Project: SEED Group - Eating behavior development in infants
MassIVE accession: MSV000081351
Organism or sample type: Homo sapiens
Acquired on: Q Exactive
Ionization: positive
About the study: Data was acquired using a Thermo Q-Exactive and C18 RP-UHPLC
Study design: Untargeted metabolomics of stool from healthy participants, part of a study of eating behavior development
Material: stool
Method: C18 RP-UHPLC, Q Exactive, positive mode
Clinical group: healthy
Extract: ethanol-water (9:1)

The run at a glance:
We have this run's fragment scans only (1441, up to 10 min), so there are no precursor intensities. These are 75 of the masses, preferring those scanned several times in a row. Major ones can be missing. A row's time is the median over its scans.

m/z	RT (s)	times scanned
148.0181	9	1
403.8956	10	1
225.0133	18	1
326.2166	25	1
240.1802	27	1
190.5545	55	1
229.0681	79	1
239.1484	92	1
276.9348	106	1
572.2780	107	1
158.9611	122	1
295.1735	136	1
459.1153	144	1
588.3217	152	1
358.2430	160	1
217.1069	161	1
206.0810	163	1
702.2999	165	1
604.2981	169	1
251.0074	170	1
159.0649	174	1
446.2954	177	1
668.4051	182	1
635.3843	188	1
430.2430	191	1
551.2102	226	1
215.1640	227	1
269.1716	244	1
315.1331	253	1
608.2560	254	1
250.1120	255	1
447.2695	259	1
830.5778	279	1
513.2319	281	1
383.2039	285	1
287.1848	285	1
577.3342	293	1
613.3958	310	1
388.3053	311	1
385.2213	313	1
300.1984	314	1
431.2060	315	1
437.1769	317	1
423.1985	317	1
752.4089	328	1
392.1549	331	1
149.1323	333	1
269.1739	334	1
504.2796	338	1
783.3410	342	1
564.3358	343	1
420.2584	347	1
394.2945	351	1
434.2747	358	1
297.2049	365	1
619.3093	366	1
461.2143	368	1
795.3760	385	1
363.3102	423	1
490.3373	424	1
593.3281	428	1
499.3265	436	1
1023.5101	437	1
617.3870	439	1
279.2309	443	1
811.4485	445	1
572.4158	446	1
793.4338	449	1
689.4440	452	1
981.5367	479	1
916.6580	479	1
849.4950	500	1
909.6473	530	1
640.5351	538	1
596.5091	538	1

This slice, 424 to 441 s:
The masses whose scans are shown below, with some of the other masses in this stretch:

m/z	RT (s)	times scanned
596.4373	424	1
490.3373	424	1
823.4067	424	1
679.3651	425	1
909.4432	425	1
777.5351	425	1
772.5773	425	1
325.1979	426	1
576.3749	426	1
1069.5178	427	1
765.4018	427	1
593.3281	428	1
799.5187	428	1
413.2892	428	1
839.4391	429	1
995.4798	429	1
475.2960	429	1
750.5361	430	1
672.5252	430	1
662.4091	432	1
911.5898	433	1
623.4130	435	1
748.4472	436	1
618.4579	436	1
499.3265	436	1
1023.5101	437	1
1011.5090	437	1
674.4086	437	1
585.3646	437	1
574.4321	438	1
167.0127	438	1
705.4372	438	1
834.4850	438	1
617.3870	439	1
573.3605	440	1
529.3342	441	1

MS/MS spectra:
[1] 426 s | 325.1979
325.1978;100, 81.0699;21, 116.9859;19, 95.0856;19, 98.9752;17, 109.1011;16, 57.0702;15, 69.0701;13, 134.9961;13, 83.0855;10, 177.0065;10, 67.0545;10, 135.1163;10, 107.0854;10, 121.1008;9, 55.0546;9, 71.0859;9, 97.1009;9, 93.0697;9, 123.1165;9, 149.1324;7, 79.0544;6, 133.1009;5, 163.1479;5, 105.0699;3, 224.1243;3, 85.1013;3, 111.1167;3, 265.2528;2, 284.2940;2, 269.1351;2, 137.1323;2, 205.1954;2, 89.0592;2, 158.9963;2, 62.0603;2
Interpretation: Ion C16H30NaO5+, likely [M+Na]+ of C16H30O5; structure open. Another ion of the same compound would help confirm this. Confidence 0.82.
Fragment ions:
55.0546 C4H7+
57.0702 C4H9+
67.0545 C5H7+
69.0701 C5H9+
71.0859 C5H11+
79.0544 C6H7+
81.0699 C6H9+
83.0855 C6H11+
85.1013 C6H13+
89.0592 C4H9O2+
93.0697 C7H9+
95.0856 C7H11+
97.1009 C7H13+
105.0699 C8H9+
107.0854 C8H11+
109.1011 C8H13+
111.1167 C8H15+
121.1008 C9H13+
123.1165 C9H15+
135.1163 C10H15+
137.1323 C10H17+
149.1324 C11H17+
163.1479 C12H19+
205.1954 C15H25+
269.1351 C12H22NaO5+ loss of C4H8
325.1978 C16H30NaO5+ (precursor)

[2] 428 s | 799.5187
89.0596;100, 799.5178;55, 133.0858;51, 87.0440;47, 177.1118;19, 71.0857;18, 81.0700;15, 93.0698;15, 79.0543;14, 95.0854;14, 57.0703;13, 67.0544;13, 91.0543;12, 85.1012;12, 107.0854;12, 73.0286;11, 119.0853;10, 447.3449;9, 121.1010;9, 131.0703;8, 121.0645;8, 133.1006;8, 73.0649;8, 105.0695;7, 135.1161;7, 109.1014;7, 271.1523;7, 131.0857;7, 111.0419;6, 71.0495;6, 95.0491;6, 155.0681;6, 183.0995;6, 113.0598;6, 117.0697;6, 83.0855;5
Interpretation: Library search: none. No confident formula. By mass alone: 135.1161 C10H15+, 131.0857 C10H11+, 131.0703 C6H11O3+, 121.1010 C9H13+, 121.0645 C8H9O+, 119.0853 C9H11+, 117.0697 C9H9+, 113.0598 C6H9O2+, 109.1014 C8H13+, 107.0854 C8H11+, 105.0695 C8H9+, 95.0854 C7H11+, 95.0491 C6H7O+, 93.0698 C7H9+, 91.0543 C7H7+, 89.0596 C4H9O2+, 87.0440 C4H7O2+, 85.1012 C6H13+, 83.0855 C6H11+, 81.0700 C6H9+, 79.0543 C6H7+, 73.0649 C4H9O+, 73.0286 C3H5O2+, 71.0857 C5H11+, 71.0495 C4H7O+, 67.0544 C5H7+, 57.0703 C4H9+.

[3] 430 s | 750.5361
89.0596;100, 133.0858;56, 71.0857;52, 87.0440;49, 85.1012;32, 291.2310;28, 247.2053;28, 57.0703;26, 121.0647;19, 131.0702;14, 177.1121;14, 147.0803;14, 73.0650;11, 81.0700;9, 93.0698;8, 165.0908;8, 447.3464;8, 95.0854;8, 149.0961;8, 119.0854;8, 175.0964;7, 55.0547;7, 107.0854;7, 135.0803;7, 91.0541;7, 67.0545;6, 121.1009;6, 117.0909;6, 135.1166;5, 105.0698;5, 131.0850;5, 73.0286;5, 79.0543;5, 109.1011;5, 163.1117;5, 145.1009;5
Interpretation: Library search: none. Ranked ion formulas (unconfirmed): C39H76NO12+, score 0.57. Under C39H76NO12+: fragment formulas: 291.2310 C19H31O2+, 247.2053 C17H27O+, 177.1121 C8H17O4+, 175.0964 C8H15O4+, 165.0908 C10H13O2+, 163.1117 C11H15O+, 149.0961 C10H13O+, 147.0803 C10H11O+, 145.1009 C11H13+, 135.1166 C10H15+, 135.0803 C9H11O+, 131.0850 C10H11+, 131.0702 C6H11O3+, 121.1009 C9H13+, 121.0647 C8H9O+, 119.0854 C9H11+, 117.0909 C6H13O2+, 109.1011 C8H13+, 107.0854 C8H11+, 105.0698 C8H9+, 95.0854 C7H11+, 93.0698 C7H9+, 91.0541 C7H7+, 89.0596 C4H9O2+, 87.0440 C4H7O2+, 85.1012 C6H13+, 81.0700 C6H9+, 79.0543 C6H7+, 73.0650 C4H9O+, 73.0286 C3H5O2+, 71.0857 C5H11+, 67.0545 C5H7+, 57.0703 C4H9+, 55.0547 C4H7+.

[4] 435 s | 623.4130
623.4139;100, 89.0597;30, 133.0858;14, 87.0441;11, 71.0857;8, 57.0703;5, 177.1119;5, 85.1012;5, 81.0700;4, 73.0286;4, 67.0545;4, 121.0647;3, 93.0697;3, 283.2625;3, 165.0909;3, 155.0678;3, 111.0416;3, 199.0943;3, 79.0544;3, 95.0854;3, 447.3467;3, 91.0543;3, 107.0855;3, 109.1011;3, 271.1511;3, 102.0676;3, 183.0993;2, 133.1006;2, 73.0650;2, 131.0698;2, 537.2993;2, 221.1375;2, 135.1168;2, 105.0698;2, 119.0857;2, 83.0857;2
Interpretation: Ion C33H60NaO9+, likely [M+Na]+ of C33H60O9; structure open. Another ion of the same compound would help confirm this. Confidence 0.74.
Fragment ions:
57.0703 C4H9+
67.0545 C5H7+
71.0857 C5H11+
73.0286 C3H5O2+
73.0650 C4H9O+
79.0544 C6H7+
81.0700 C6H9+
83.0857 C6H11+
85.1012 C6H13+
87.0441 C4H7O2+
91.0543 C7H7+
93.0697 C7H9+
95.0854 C7H11+
105.0698 C8H9+
107.0855 C8H11+
109.1011 C8H13+
111.0416 C4H8NaO2+
119.0857 C9H11+
121.0647 C8H9O+
131.0698 C6H11O3+
135.1168 C10H15+
155.0678 C6H12NaO3+
165.0909 C10H13O2+
183.0993 C8H16NaO3+
199.0943 C8H16NaO4+
271.1511 C12H24NaO5+
283.2625 C18H35O2+
447.3467 C28H47O4+
623.4139 C33H60NaO9+ (precursor)

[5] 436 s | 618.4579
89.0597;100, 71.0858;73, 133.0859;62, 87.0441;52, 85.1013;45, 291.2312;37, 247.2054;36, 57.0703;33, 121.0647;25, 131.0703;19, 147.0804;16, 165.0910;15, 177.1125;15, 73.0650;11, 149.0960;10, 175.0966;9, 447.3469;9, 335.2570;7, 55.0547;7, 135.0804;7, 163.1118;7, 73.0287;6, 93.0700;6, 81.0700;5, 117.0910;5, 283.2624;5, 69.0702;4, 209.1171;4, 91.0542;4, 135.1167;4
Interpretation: Appears at about the same time as scan 4, and together they fit one molecule, C33H60O9, as [M+Na]+ there and [M+NH4]+ here. So this ion is probably C33H64NO9+.
Fragment ions:
55.0547 C4H7+
57.0703 C4H9+
69.0702 C5H9+
71.0858 C5H11+
73.0287 C3H5O2+
73.0650 C4H9O+
81.0700 C6H9+
85.1013 C6H13+
87.0441 C4H7O2+
91.0542 C7H7+
93.0700 C7H9+
117.0910 C6H13O2+
121.0647 C8H9O+
131.0703 C6H11O3+
135.0804 C9H11O+
135.1167 C10H15+
147.0804 C10H11O+
149.0960 C10H13O+
163.1118 C11H15O+
165.0910 C10H13O2+
175.0966 C8H15O4+
209.1171 C12H17O3+
247.2054 C17H27O+
283.2624 C18H35O2+
291.2312 C19H31O2+
335.2570 C21H35O3+

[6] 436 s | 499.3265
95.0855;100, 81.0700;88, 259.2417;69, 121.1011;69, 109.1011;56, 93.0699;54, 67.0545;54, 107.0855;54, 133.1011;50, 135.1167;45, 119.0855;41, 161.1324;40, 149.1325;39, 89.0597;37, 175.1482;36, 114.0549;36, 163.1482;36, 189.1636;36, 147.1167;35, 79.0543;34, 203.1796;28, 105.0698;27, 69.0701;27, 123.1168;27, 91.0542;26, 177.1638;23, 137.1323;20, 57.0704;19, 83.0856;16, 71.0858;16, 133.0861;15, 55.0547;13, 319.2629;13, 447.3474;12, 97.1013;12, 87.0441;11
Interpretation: Best ion formula, uncertain: C27H47O8+. Confidence 0.56.
Fragment ions:
55.0547 C4H7+
57.0704 C4H9+
67.0545 C5H7+
69.0701 C5H9+
71.0858 C5H11+
79.0543 C6H7+
81.0700 C6H9+
83.0856 C6H11+
87.0441 C4H7O2+
91.0542 C7H7+
93.0699 C7H9+
95.0855 C7H11+
97.1013 C7H13+
105.0698 C8H9+
107.0855 C8H11+
109.1011 C8H13+
119.0855 C9H11+
121.1011 C9H13+
123.1168 C9H15+
135.1167 C10H15+
137.1323 C10H17+
147.1167 C11H15+
149.1325 C11H17+
161.1324 C12H17+
163.1482 C12H19+
175.1482 C13H19+
177.1638 C13H21+
189.1636 C14H21+
203.1796 C15H23+
259.2417 C19H31+
319.2629 C21H35O2+

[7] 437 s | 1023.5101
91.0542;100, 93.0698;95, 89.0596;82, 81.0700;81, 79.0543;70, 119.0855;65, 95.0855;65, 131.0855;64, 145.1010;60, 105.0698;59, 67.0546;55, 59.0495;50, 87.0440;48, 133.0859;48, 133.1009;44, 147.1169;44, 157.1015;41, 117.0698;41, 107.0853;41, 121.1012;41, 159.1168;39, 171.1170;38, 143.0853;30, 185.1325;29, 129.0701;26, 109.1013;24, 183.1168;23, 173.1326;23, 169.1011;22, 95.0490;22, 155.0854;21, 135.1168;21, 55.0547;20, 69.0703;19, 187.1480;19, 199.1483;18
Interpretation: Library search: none. No confident formula. By mass alone: 173.1326 C13H17+, 171.1170 C13H15+, 169.1011 C13H13+, 159.1168 C12H15+, 157.1015 C12H13+, 155.0854 C12H11+, 147.1169 C11H15+, 145.1010 C11H13+, 143.0853 C11H11+, 135.1168 C10H15+, 131.0855 C10H11+, 129.0701 C10H9+, 121.1012 C9H13+, 119.0855 C9H11+, 117.0698 C9H9+, 109.1013 C8H13+, 107.0853 C8H11+, 105.0698 C8H9+, 95.0855 C7H11+, 95.0490 C6H7O+, 93.0698 C7H9+, 91.0542 C7H7+, 89.0596 C4H9O2+, 87.0440 C4H7O2+, 81.0700 C6H9+, 79.0543 C6H7+, 69.0703 C5H9+, 67.0546 C5H7+, 59.0495 C3H7O+, 55.0547 C4H7+.

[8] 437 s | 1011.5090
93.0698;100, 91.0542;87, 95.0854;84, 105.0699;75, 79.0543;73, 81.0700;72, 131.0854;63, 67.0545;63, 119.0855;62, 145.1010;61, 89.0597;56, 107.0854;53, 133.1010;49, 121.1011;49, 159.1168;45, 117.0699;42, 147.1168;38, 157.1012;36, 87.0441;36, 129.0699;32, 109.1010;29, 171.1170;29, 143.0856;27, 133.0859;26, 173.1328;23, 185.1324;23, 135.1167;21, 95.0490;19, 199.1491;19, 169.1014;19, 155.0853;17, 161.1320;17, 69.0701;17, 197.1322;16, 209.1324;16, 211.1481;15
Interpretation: Best ion formula, uncertain: C49H80NaO20+. Another ion of the same compound would help confirm this. Confidence 0.70.
Fragment ions:
67.0545 C5H7+
69.0701 C5H9+
79.0543 C6H7+
81.0700 C6H9+
87.0441 C4H7O2+
89.0597 C4H9O2+
91.0542 C7H7+
93.0698 C7H9+
95.0490 C6H7O+
95.0854 C7H11+
105.0699 C8H9+
107.0854 C8H11+
109.1010 C8H13+
117.0699 C9H9+
119.0855 C9H11+
121.1011 C9H13+
129.0699 C10H9+
131.0854 C10H11+
135.1167 C10H15+
143.0856 C11H11+
145.1010 C11H13+
147.1168 C11H15+
155.0853 C12H11+
157.1012 C12H13+
159.1168 C12H15+
161.1320 C12H17+
169.1014 C13H13+
171.1170 C13H15+
173.1328 C13H17+
185.1324 C14H17+
197.1322 C15H17+
209.1324 C16H17+
211.1481 C16H19+

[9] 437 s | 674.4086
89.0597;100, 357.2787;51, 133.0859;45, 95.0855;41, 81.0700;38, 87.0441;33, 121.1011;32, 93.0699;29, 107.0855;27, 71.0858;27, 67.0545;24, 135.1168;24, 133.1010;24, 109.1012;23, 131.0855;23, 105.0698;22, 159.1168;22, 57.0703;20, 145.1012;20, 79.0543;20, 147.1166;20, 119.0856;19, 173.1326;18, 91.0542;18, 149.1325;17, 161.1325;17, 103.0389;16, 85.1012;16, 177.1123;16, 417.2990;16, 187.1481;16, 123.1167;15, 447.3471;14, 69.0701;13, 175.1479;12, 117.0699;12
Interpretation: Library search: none. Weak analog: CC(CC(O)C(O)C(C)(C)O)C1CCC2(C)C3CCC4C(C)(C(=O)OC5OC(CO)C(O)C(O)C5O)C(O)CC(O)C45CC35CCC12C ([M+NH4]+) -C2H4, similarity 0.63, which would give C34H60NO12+. Ranked ion formulas (unconfirmed): C34H60NO12+, score 0.25. By mass alone: 173.1326 C13H17+, 161.1325 C12H17+, 159.1168 C12H15+, 149.1325 C11H17+, 147.1166 C11H15+, 145.1012 C11H13+, 135.1168 C10H15+, 131.0855 C10H11+, 123.1167 C9H15+, 121.1011 C9H13+, 119.0856 C9H11+, 117.0699 C9H9+, 109.1012 C8H13+, 107.0855 C8H11+, 105.0698 C8H9+, 103.0389 C4H7O3+, 95.0855 C7H11+, 93.0699 C7H9+, 91.0542 C7H7+, 89.0597 C4H9O2+, 87.0441 C4H7O2+, 85.1012 C6H13+, 81.0700 C6H9+, 79.0543 C6H7+, 71.0858 C5H11+, 69.0701 C5H9+, 67.0545 C5H7+, 57.0703 C4H9+.

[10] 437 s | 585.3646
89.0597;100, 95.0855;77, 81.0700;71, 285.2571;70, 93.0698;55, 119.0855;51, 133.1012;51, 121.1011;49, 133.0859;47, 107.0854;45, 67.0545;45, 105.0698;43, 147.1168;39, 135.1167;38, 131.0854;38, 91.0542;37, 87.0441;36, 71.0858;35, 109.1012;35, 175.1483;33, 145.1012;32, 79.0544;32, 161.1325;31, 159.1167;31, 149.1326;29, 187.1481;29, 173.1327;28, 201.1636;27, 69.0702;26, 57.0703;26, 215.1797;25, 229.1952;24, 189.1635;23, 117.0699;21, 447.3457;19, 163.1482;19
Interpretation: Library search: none. Ranked ion formulas (unconfirmed): C31H53O10+, score 0.20; C30H54N2O7P+, score 0.09. By mass alone: 173.1327 C13H17+, 163.1482 C12H19+, 161.1325 C12H17+, 159.1167 C12H15+, 149.1326 C11H17+, 147.1168 C11H15+, 145.1012 C11H13+, 135.1167 C10H15+, 131.0854 C10H11+, 121.1011 C9H13+, 119.0855 C9H11+, 117.0699 C9H9+, 109.1012 C8H13+, 107.0854 C8H11+, 105.0698 C8H9+, 95.0855 C7H11+, 93.0698 C7H9+, 91.0542 C7H7+, 89.0597 C4H9O2+, 87.0441 C4H7O2+, 81.0700 C6H9+, 79.0544 C6H7+, 71.0858 C5H11+, 69.0702 C5H9+, 67.0545 C5H7+, 57.0703 C4H9+.

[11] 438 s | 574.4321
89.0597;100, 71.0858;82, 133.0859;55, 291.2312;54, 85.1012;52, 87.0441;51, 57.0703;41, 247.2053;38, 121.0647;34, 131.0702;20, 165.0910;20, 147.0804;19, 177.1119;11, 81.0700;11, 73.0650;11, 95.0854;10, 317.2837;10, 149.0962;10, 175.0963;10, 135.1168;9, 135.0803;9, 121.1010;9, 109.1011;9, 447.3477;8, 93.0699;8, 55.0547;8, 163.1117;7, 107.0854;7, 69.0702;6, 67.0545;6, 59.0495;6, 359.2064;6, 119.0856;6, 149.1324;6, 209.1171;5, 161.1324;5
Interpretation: Ion C31H60NO8+, likely [M+NH4]+ of C31H56O8; structure open. Confidence 0.76.
Fragment ions:
55.0547 C4H7+
57.0703 C4H9+
59.0495 C3H7O+
67.0545 C5H7+
69.0702 C5H9+
71.0858 C5H11+
73.0650 C4H9O+
81.0700 C6H9+
85.1012 C6H13+
87.0441 C4H7O2+
93.0699 C7H9+
95.0854 C7H11+
107.0854 C8H11+
109.1011 C8H13+
119.0856 C9H11+
121.0647 C8H9O+
121.1010 C9H13+
131.0702 C6H11O3+
135.0803 C9H11O+
135.1168 C10H15+
147.0804 C10H11O+
149.0962 C10H13O+
149.1324 C11H17+
161.1324 C12H17+
163.1117 C11H15O+
165.0910 C10H13O2+
175.0963 C8H15O4+
209.1171 C12H17O3+
247.2053 C17H27O+
291.2312 C19H31O2+
359.2064 C18H31O7+
447.3477 C28H47O4+
Possible structures for C31H56O8 [M+NH4]+ (probability):
CCCCCCCCCc1ccc(OCCOCCOCCOCCOCCOCCOCCOCC)cc1 (0.11)
CCCCCCCCCCCc1ccc(OCCOCCOCCOCCOCCOCCOCCO)cc1 (in silico) (0.05)
not listed (0.84)

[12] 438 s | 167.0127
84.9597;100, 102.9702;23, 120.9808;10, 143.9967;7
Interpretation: Likely inorganic or metal-containing ion. Confidence 0.80.

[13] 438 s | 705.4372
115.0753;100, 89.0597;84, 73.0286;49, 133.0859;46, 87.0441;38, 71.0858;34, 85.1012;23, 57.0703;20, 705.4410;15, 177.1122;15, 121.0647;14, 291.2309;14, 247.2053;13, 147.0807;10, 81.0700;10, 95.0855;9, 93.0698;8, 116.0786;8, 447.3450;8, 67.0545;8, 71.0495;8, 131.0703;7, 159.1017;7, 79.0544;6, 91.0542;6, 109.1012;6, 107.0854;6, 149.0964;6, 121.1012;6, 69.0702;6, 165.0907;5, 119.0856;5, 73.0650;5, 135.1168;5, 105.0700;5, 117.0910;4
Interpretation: Best ion formula, uncertain: C34H66NaO13+. Confidence 0.81.
Fragment ions:
57.0703 C4H9+
67.0545 C5H7+
69.0702 C5H9+
71.0495 C4H7O+
71.0858 C5H11+
73.0286 C3H5O2+
73.0650 C4H9O+
79.0544 C6H7+
81.0700 C6H9+
85.1012 C6H13+
87.0441 C4H7O2+
89.0597 C4H9O2+
91.0542 C7H7+
93.0698 C7H9+
95.0855 C7H11+
105.0700 C8H9+
107.0854 C8H11+
109.1012 C8H13+
115.0753 C6H11O2+
117.0910 C6H13O2+
119.0856 C9H11+
121.0647 C8H9O+
121.1012 C9H13+
131.0703 C6H11O3+
135.1168 C10H15+
147.0807 C10H11O+
149.0964 C10H13O+
159.1017 C8H15O3+
165.0907 C10H13O2+
177.1122 C8H17O4+
247.2053 C17H27O+
291.2309 C19H31O2+
447.3450 C26H48NaO4+
705.4410 C34H66NaO13+ (precursor)
Possible structures for C34H66O13 [M+Na]+ (probability):
CCCCCCCCCCCCCC(=O)OCCOCCOCCOCCOCCOCCOCCOCCOCCOCC(=O)O (in silico) (0.09)
CCCCCCCCCCCC(=O)OCCOCCOCCOCCOCCOCCOCCOCCOCCOCCOC(C)=O (0.05)
CCCCCCCCCC(=O)OCCOCCOCCOCCOCCOCCOCCOCCOCCOCCOC(=O)CCC (0.03)
not listed (0.83)

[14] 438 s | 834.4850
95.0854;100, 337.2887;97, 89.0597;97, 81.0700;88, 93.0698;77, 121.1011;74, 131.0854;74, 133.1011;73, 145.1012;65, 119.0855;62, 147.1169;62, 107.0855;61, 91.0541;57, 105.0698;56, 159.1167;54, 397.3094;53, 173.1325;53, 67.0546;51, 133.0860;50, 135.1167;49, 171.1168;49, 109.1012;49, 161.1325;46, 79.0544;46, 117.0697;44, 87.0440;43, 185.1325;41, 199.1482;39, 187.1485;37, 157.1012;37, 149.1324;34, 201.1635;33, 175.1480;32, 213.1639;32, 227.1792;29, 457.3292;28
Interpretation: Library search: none. No confident formula. By mass alone: 173.1325 C13H17+, 171.1168 C13H15+, 161.1325 C12H17+, 159.1167 C12H15+, 157.1012 C12H13+, 149.1324 C11H17+, 147.1169 C11H15+, 145.1012 C11H13+, 135.1167 C10H15+, 131.0854 C10H11+, 121.1011 C9H13+, 119.0855 C9H11+, 117.0697 C9H9+, 109.1012 C8H13+, 107.0855 C8H11+, 105.0698 C8H9+, 95.0854 C7H11+, 93.0698 C7H9+, 91.0541 C7H7+, 89.0597 C4H9O2+, 87.0440 C4H7O2+, 81.0700 C6H9+, 79.0544 C6H7+, 67.0546 C5H7+.

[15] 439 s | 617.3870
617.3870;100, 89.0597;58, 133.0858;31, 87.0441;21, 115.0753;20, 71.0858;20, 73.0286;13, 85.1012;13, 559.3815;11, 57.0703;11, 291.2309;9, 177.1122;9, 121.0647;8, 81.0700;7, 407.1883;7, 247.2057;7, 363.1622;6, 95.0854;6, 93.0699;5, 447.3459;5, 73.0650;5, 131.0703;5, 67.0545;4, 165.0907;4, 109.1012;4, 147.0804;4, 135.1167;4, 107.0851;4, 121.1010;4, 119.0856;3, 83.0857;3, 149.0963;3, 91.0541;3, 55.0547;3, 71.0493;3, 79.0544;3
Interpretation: Ion C30H58NaO11+, likely [M+Na]+ of C30H58O11; structure open. Confidence 0.83.
Fragment ions:
55.0547 C4H7+
57.0703 C4H9+
67.0545 C5H7+
71.0493 C4H7O+
71.0858 C5H11+
73.0286 C3H5O2+
73.0650 C4H9O+
79.0544 C6H7+
81.0700 C6H9+
83.0857 C6H11+
85.1012 C6H13+
87.0441 C4H7O2+
89.0597 C4H9O2+
91.0541 C7H7+
93.0699 C7H9+
95.0854 C7H11+
107.0851 C8H11+
109.1012 C8H13+
115.0753 C6H11O2+
119.0856 C9H11+
121.0647 C8H9O+
121.1010 C9H13+
131.0703 C6H11O3+
135.1167 C10H15+
147.0804 C10H11O+
149.0963 C10H13O+
165.0907 C10H13O2+
177.1122 C8H17O4+
247.2057 C17H27O+
291.2309 C19H31O2+
363.1622 C14H28NaO9+
407.1883 C16H32NaO10+
617.3870 C30H58NaO11+ (precursor)
Possible structures for C30H58O11 [M+Na]+ (probability):
CCCCCCCCCCCCCC(=O)OCCOCCOCCOCCOCCOCCOCCOCC(=O)O (in silico) (0.15)
CCCCCCCCCCC=COCCOCCOCCOCCOCCOCCOCCOCCOCC(=O)O (in silico) (0.03)
not listed (0.82)

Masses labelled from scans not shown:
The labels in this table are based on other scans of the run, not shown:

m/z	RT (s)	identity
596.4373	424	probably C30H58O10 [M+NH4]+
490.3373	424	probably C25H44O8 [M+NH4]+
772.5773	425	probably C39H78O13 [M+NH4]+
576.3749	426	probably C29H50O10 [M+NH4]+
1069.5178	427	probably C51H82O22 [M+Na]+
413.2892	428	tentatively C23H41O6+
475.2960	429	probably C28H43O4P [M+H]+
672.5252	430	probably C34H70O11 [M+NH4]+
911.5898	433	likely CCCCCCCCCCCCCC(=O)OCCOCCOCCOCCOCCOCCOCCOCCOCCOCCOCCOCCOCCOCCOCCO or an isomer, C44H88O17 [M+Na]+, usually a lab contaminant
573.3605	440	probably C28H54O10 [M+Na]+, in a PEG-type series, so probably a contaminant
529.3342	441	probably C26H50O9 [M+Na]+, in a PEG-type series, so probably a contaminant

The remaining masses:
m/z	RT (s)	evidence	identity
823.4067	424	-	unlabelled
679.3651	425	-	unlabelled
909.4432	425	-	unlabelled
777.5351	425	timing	probably [M+Na]+ of the molecule that gives 772.5773 (C39H78O13)
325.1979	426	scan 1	probably C16H30O5 [M+Na]+
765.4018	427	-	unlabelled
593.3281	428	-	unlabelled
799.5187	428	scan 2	unlabelled
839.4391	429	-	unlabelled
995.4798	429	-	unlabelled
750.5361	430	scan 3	unlabelled
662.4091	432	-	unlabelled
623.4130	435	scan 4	probably C33H60O9 [M+Na]+
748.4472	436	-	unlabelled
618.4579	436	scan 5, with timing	probably [M+NH4]+ of the molecule that gives 623.4130 (C33H60O9)
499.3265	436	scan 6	tentatively C27H47O8+
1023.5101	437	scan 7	unlabelled
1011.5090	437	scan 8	tentatively C49H80NaO20+
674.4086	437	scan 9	unlabelled
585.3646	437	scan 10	unlabelled
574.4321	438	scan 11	probably C31H56O8 [M+NH4]+
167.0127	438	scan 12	probably an inorganic or metal-containing ion
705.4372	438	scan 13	tentatively C34H66NaO13+
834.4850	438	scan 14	unlabelled
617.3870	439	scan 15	probably C30H58O11 [M+Na]+, in a PEG-type series, so probably a contaminant

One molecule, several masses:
- At 425 s, 2 masses probably come from one molecule, C39H78O13: 772.5773 [M+NH4]+ and 777.5351 [M+Na]+.
- At 435 s, 2 masses probably come from one molecule, C33H60O9: 623.4130 [M+Na]+ and 618.4579 [M+NH4]+.